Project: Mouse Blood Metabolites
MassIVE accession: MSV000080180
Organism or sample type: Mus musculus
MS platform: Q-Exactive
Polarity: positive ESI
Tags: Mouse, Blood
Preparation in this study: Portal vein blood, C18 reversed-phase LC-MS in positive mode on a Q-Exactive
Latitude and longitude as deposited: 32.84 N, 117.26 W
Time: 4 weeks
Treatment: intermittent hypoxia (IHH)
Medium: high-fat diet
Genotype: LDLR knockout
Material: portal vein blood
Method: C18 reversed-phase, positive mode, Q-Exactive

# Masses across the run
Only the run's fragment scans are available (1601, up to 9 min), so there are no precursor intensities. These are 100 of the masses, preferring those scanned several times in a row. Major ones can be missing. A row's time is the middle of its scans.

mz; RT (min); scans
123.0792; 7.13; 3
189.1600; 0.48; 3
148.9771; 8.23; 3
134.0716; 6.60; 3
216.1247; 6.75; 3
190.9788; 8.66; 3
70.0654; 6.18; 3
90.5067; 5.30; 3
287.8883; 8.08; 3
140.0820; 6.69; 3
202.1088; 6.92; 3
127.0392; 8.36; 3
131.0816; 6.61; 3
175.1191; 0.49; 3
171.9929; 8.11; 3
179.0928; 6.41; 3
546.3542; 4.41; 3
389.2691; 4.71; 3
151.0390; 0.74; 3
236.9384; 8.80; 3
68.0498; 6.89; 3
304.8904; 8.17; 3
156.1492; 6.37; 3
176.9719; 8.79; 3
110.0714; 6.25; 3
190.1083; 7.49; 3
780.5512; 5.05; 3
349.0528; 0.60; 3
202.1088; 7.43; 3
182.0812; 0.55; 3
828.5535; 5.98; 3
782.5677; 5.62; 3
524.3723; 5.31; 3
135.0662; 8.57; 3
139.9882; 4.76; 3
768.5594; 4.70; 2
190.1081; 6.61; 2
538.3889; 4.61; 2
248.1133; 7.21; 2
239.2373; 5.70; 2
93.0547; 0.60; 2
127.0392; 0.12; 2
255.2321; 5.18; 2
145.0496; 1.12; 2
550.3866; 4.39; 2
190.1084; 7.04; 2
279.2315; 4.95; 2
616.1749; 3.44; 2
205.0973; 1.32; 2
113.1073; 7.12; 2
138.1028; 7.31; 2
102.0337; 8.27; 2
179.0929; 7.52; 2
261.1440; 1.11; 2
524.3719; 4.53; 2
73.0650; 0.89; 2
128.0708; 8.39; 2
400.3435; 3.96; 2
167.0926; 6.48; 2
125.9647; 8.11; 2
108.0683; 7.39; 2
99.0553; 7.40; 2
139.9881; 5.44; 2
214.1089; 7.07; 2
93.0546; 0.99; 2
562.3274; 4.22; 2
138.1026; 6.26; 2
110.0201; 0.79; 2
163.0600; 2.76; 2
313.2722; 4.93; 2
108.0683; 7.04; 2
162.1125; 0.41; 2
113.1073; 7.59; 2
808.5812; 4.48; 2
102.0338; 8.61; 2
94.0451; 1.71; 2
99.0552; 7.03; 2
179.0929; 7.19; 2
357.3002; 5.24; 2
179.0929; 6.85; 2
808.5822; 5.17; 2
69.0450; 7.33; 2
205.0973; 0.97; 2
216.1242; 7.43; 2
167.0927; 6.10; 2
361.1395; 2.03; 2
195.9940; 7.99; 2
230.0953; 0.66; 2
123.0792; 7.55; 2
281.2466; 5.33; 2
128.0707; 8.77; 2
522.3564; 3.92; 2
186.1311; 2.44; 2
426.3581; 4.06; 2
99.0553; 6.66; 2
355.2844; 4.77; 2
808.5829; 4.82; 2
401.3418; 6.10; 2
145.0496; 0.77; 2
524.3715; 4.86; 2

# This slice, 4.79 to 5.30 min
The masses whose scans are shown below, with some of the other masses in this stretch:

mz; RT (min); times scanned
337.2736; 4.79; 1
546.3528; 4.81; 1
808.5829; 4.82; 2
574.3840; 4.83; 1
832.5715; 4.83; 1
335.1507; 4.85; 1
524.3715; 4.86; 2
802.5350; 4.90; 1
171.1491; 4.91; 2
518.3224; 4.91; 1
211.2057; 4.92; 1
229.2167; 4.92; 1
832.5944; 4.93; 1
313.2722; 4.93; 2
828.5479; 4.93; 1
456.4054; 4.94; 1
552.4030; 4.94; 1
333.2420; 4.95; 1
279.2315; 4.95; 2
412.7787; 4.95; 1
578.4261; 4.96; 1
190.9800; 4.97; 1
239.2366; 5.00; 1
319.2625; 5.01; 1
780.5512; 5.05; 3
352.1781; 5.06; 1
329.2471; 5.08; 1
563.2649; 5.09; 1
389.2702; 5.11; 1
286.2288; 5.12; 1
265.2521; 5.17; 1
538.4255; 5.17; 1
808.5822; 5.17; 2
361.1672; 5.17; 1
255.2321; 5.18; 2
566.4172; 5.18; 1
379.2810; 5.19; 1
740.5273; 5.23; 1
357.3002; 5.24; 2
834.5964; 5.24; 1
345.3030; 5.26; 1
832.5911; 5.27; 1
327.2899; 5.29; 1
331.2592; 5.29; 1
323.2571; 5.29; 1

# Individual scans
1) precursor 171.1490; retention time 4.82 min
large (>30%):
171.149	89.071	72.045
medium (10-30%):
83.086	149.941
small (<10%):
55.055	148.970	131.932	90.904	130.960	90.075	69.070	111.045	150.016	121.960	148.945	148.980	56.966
C9H19N2O+; most likely C9H18N2O as [M+H]+. No structure assigned. Confidence 0.87.
Structure candidates for C9H18N2O [M+H]+, most likely first:
- 3-Cyclohexyl-1,1-dimethylurea, CN(C)C(=O)NC1CCCCC1: 0.27
- something else: 0.73
Peak assignments:
- 55.055 C4H7+
- 72.045 C3H6NO+ loss of C6H13N
- 83.086 C6H11+ loss of C3H8N2O
- 89.071 C3H9N2O+ loss of C6H10
- 171.149 precursor

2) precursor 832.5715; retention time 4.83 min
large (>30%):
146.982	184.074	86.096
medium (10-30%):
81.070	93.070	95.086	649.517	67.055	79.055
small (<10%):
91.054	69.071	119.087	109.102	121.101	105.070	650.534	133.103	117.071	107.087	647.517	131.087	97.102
C44H83NO11P+; most likely C44H82NO11P as [M+H]+. No structure assigned. This scan alone may not settle the call. Confidence 0.71.
Structure candidates for C44H82NO11P [M+H]+, most likely first:
- p-isopgf2-pc, CCCCCCCCCCCCCCCC(=O)OCC(COP(=O)([O-])OCC[N+](C)(C)C)OC(=O)CCCC=CCC1C(O)CC(O)C1C=CC(O)CCCCC: 0.15
- CCCCCCCCCCCCCCCCOCC(COP(=O)([O-])OCC[N+](C)(C)C)OC(=O)CCCC=CCC1C2CC(OO2)C1C=CC(CCCCC)OO: 0.03
- CCC=CCC(O)C=CC1OC(O)CC(O)C1CC=CCCCC(=O)OC(COCCCCCCCCCCCCCCCC)COP(=O)([O-])OCC[N+](C)(C)C: 0.03
- something else: 0.79
Peak assignments:
- 67.055 C5H7+
- 69.071 C5H9+
- 79.055 C6H7+
- 81.070 C6H9+
- 86.096 C5H12N+
- 91.054 C7H7+
- 93.070 C7H9+
- 95.086 C7H11+
- 97.102 C7H13+
- 105.070 C8H9+
- 107.087 C8H11+
- 109.102 C8H13+
- 121.101 C9H13+
- 184.074 C5H15NO4P+
- 647.517 C40H72O4P+
- 650.534 C39H72NO6+

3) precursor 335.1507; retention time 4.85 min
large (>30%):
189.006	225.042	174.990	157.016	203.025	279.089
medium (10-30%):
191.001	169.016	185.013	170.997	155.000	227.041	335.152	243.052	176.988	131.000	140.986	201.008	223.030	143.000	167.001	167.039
Probably not a sample metabolite as such: nickel adduct ion, NiC16H27N3O+. This scan alone may not settle the call. Confidence 0.77.

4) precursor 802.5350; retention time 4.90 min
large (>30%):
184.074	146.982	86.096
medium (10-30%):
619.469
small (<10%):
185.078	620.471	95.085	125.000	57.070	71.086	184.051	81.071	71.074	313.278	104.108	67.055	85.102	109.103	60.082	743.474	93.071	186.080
Ion formula probably C44H78NNaO8P+. Confidence 0.87. Likely class: Glycerophospholipids.
Peak assignments:
- 57.070 C4H9+
- 86.096 C5H12N+
- 95.085 C7H11+
- 146.982 C2H5NaO4P+

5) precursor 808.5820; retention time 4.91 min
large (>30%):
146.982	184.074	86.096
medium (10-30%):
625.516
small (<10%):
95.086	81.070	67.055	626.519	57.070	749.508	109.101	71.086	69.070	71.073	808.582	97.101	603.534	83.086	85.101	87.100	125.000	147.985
C44H84NNaO8P+; most likely C44H84NO8P as [M+Na]+. No structure assigned. Confidence 0.74. Likely class: Glycerophospholipids.
Peak assignments:
- 57.070 C4H9+
- 67.055 C5H7+
- 81.070 C6H9+
- 86.096 C5H12N+
- 95.086 C7H11+
- 109.101 C8H13+
- 146.982 C2H5NaO4P+
- 749.508 C41H75NaO8P+ loss of C3H9N
- 808.582 precursor

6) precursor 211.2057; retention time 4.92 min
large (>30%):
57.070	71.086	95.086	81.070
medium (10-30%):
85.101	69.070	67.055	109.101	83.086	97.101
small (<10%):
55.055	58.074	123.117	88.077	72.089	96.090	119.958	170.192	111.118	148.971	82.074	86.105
Tentatively Myristic acid, CCCCCCCCCCCCCC(=O)O or a related isomer (C14H28O2, [M+H-H2O]+). Confidence 0.60. Likely class: Fatty Acyls.
Peak assignments:
- 55.055 C4H7+
- 57.070 C4H9+
- 67.055 C5H7+
- 69.070 C5H9+
- 71.086 C5H11+
- 81.070 C6H9+
- 83.086 C6H11+
- 85.101 C6H13+
- 95.086 C7H11+
- 97.101 C7H13+
- 109.101 C8H13+
- 123.117 C9H15+ loss of C5H12O

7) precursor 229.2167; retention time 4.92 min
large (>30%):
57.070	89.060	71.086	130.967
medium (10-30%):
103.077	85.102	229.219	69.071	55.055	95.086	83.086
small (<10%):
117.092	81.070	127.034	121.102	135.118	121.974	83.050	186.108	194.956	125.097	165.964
Appears at about the same time as scan 6, and together they fit one molecule, C14H28O2, as [M+H-H2O]+ there and [M+H]+ here. Tentatively Myristic acid, CCCCCCCCCCCCCC(=O)O or a related isomer (C14H28O2, [M+H]+). Confidence 0.61. Likely class: Fatty Acyls.
Structure candidates for C14H28O2 [M+H]+, most likely first:
- Myristic acid, CCCCCCCCCCCCCC(=O)O: 0.29
- something else: 0.71
Peak assignments:
- 55.055 C4H7+
- 57.070 C4H9+
- 69.071 C5H9+
- 71.086 C5H11+
- 81.070 C6H9+
- 83.050 C5H7O+
- 83.086 C6H11+
- 85.102 C6H13+
- 95.086 C7H11+
- 103.077 C5H11O2+
- 117.092 C6H13O2+
- 121.102 C9H13+
- 125.097 C8H13O+
- 229.219 precursor

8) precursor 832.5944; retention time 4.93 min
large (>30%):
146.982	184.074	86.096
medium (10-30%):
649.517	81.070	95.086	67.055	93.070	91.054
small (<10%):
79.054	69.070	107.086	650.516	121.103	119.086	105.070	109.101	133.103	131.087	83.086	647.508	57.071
By mass alone: 119.086 C9H11+, 109.101 C8H13+, 107.086 C8H11+, 105.070 C8H9+, 95.086 C7H11+, 93.070 C7H9+, 91.054 C7H7+, 86.096 C5H12N+, 81.070 C6H9+, 79.054 C6H7+, 69.070 C5H9+, 67.055 C5H7+.

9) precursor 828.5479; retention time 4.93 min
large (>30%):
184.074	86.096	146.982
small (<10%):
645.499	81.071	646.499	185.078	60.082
Probably PC 40:9, C48H78NO8P, as [M+H]+. Confidence 0.84.
Peak assignments:
- 81.071 C6H9+
- 86.096 C5H12N+
- 184.074 C5H15NO4P+

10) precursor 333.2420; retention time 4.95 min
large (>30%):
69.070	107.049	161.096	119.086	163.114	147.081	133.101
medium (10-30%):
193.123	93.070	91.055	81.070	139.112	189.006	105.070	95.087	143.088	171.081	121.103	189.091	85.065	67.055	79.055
Tentatively the lipid FA 20:5;O methyl ester (C21H32O3, [M+H]+). Confidence 0.56.
Peak assignments:
- 67.055 C5H7+
- 69.070 C5H9+
- 79.055 C6H7+
- 81.070 C6H9+
- 85.065 C5H9O+
- 91.055 C7H7+
- 93.070 C7H9+
- 95.087 C7H11+
- 105.070 C8H9+
- 107.049 C7H7O+
- 119.086 C9H11+
- 133.101 C10H13+
- 139.112 C9H15O+
- 147.081 C10H11O+
- 161.096 C11H13O+
- 171.081 C12H11O+
- 189.091 C12H13O2+
- 193.123 C12H17O2+

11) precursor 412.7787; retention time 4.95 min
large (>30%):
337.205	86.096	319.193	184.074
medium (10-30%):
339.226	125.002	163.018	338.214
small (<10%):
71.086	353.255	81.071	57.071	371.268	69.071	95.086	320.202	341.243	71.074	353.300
By mass alone: 95.086 C7H11+, 86.096 C5H12N+, 81.071 C6H9+, 71.086 C5H11+, 69.071 C5H9+, 57.071 C4H9+.

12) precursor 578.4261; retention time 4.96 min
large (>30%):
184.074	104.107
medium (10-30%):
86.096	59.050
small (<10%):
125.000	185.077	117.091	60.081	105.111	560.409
By mass alone: 104.107 C5H14NO+, 86.096 C5H12N+, 59.050 C3H7O+.

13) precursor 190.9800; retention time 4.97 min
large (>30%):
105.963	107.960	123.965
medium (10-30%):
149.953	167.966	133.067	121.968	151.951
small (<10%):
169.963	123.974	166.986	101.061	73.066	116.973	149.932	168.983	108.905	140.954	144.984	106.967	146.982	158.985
Reads as inorganic or metal-containing ion. Confidence 0.80.

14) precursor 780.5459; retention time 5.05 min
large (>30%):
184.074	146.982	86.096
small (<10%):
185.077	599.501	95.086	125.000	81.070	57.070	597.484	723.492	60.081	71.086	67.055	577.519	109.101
Probably PC 36:5, C44H78NO8P, as [M+H]+. Confidence 0.80.
Peak assignments:
- 86.096 C5H12N+
- 95.086 C7H11+
- 125.000 C2H6O4P+
- 184.074 C5H15NO4P+
- 599.501 C39H67O4+

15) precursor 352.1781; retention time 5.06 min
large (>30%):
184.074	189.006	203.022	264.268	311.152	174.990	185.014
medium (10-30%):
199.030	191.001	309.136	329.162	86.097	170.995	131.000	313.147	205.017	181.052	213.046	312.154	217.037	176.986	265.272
Reads as metal adduct ion. This scan alone may not settle the call. Confidence 0.65.

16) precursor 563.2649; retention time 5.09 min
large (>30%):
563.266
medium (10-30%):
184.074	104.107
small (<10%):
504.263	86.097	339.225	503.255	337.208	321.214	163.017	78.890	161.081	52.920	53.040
By mass alone: 104.107 C5H14NO+, 86.097 C5H12N+, 53.040 C4H5+.

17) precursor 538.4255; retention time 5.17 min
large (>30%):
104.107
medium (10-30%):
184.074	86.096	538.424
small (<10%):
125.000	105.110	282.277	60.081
C28H61NO6P+; most likely C28H60NO6P as [M+H]+. No structure assigned. Confidence 0.87. Likely class: Glycerophospholipids.
Peak assignments:
- 86.096 C5H12N+
- 104.107 C5H14NO+
- 125.000 C2H6O4P+
- 184.074 C5H15NO4P+
- 282.277 C18H36NO+
- 538.424 precursor

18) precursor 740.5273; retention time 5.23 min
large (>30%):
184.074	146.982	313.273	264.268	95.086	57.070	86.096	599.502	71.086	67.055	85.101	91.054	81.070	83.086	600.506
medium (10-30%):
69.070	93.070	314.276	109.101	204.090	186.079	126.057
Ion formula probably C41H75NO8P+. This scan alone may not settle the call. Confidence 0.79.
Peak assignments:
- 57.070 C4H9+
- 67.055 C5H7+
- 69.070 C5H9+
- 71.086 C5H11+
- 81.070 C6H9+
- 83.086 C6H11+
- 85.101 C6H13+
- 86.096 C5H12N+
- 91.054 C7H7+
- 93.070 C7H9+
- 95.086 C7H11+
- 109.101 C8H13+
- 184.074 C5H15NO4P+
- 264.268 C18H34N+
- 313.273 C19H37O3+
- 599.502 C39H67O4+

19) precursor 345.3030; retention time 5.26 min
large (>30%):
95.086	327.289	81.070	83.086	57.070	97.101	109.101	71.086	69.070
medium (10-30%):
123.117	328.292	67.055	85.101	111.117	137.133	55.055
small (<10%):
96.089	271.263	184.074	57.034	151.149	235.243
Probably MG 17:0, C20H40O4, as [M+H]+. Confidence 0.76.
Peak assignments:
- 55.055 C4H7+
- 57.034 C3H5O+
- 57.070 C4H9+
- 67.055 C5H7+
- 69.070 C5H9+
- 71.086 C5H11+
- 81.070 C6H9+
- 83.086 C6H11+
- 85.101 C6H13+
- 95.086 C7H11+
- 97.101 C7H13+
- 109.101 C8H13+
- 111.117 C8H15+
- 123.117 C9H15+
- 137.133 C10H17+
- 151.149 C11H19+
- 235.243 C17H31+
- 271.263 C17H35O2+ loss of C3H6O2
- 327.289 C20H39O3+ loss of H2O

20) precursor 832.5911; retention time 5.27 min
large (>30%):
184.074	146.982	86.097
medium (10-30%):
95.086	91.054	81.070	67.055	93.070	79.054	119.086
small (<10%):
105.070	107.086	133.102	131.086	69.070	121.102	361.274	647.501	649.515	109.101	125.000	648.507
By mass alone: 133.102 C10H13+, 131.086 C10H11+, 121.102 C9H13+, 119.086 C9H11+, 109.101 C8H13+, 107.086 C8H11+, 105.070 C8H9+, 95.086 C7H11+, 93.070 C7H9+, 91.054 C7H7+, 86.097 C5H12N+, 81.070 C6H9+, 79.054 C6H7+, 69.070 C5H9+, 67.055 C5H7+.

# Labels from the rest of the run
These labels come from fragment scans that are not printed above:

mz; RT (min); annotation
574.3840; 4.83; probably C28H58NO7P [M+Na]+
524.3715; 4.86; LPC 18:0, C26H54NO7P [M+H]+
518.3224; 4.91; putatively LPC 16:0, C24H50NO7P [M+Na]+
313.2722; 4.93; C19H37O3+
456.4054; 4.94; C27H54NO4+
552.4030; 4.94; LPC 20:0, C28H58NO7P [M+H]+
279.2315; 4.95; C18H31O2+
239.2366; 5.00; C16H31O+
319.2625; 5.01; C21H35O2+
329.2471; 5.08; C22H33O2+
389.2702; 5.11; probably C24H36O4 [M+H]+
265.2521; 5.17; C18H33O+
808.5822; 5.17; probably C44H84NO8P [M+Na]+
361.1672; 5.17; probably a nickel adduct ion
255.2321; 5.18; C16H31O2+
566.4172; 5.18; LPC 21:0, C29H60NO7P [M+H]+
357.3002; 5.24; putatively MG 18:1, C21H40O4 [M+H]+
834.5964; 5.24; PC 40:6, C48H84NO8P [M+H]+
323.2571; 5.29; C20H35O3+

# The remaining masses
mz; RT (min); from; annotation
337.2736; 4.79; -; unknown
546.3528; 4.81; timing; probably [M+Na]+ of the molecule that gives 524.3715 (LPC 18:0)
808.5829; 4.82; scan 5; probably C44H84NO8P [M+Na]+
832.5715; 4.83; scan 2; probably C44H82NO11P [M+H]+
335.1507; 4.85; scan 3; probably a nickel adduct ion
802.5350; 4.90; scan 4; tentatively C44H78NNaO8P+
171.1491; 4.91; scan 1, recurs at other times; probably C9H18N2O [M+H]+ (perhaps background, or a peak's tail)
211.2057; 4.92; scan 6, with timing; probably [M+H-H2O]+ of the molecule that gives 229.2167 (tentatively Myristic acid or an isomer)
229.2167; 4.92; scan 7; tentatively Myristic acid or an isomer, C14H28O2 [M+H]+
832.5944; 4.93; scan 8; unknown
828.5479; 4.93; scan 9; likely PC 40:9, C48H78NO8P [M+H]+
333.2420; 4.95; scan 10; tentatively FA 20:5;O methyl ester, C21H32O3 [M+H]+
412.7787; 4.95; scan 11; unknown
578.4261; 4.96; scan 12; unknown
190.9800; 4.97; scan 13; probably an inorganic or metal-containing ion
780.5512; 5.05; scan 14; likely PC 36:5, C44H78NO8P [M+H]+
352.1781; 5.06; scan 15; probably a metal adduct ion
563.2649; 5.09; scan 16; unknown
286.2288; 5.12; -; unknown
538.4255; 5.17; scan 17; probably C28H60NO6P [M+H]+
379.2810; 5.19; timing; probably [M+Na]+ of the molecule that gives 357.3002 (putatively MG 18:1)
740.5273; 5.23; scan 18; tentatively C41H75NO8P+
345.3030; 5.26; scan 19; likely MG 17:0, C20H40O4 [M+H]+
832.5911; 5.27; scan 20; unknown
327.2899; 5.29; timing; probably [M+H-H2O]+ of the molecule that gives 345.3030 (likely MG 17:0)
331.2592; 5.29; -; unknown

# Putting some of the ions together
- At 4.86 min, 2 masses probably come from one molecule, LPC 18:0 (C26H54NO7P): 524.3715 [M+H]+ and 546.3528 [M+Na]+.
- At 4.92 min, 2 masses probably come from one molecule, tentatively Myristic acid or an isomer (C14H28O2): 229.2167 [M+H]+ and 211.2057 [M+H-H2O]+.
- At 5.24 min, 2 masses probably come from one molecule, putatively MG 18:1 (C21H40O4): 357.3002 [M+H]+ and 379.2810 [M+Na]+.
- At 5.26 min, 2 masses probably come from one molecule, likely MG 17:0 (C20H40O4): 345.3030 [M+H]+ and 327.2899 [M+H-H2O]+.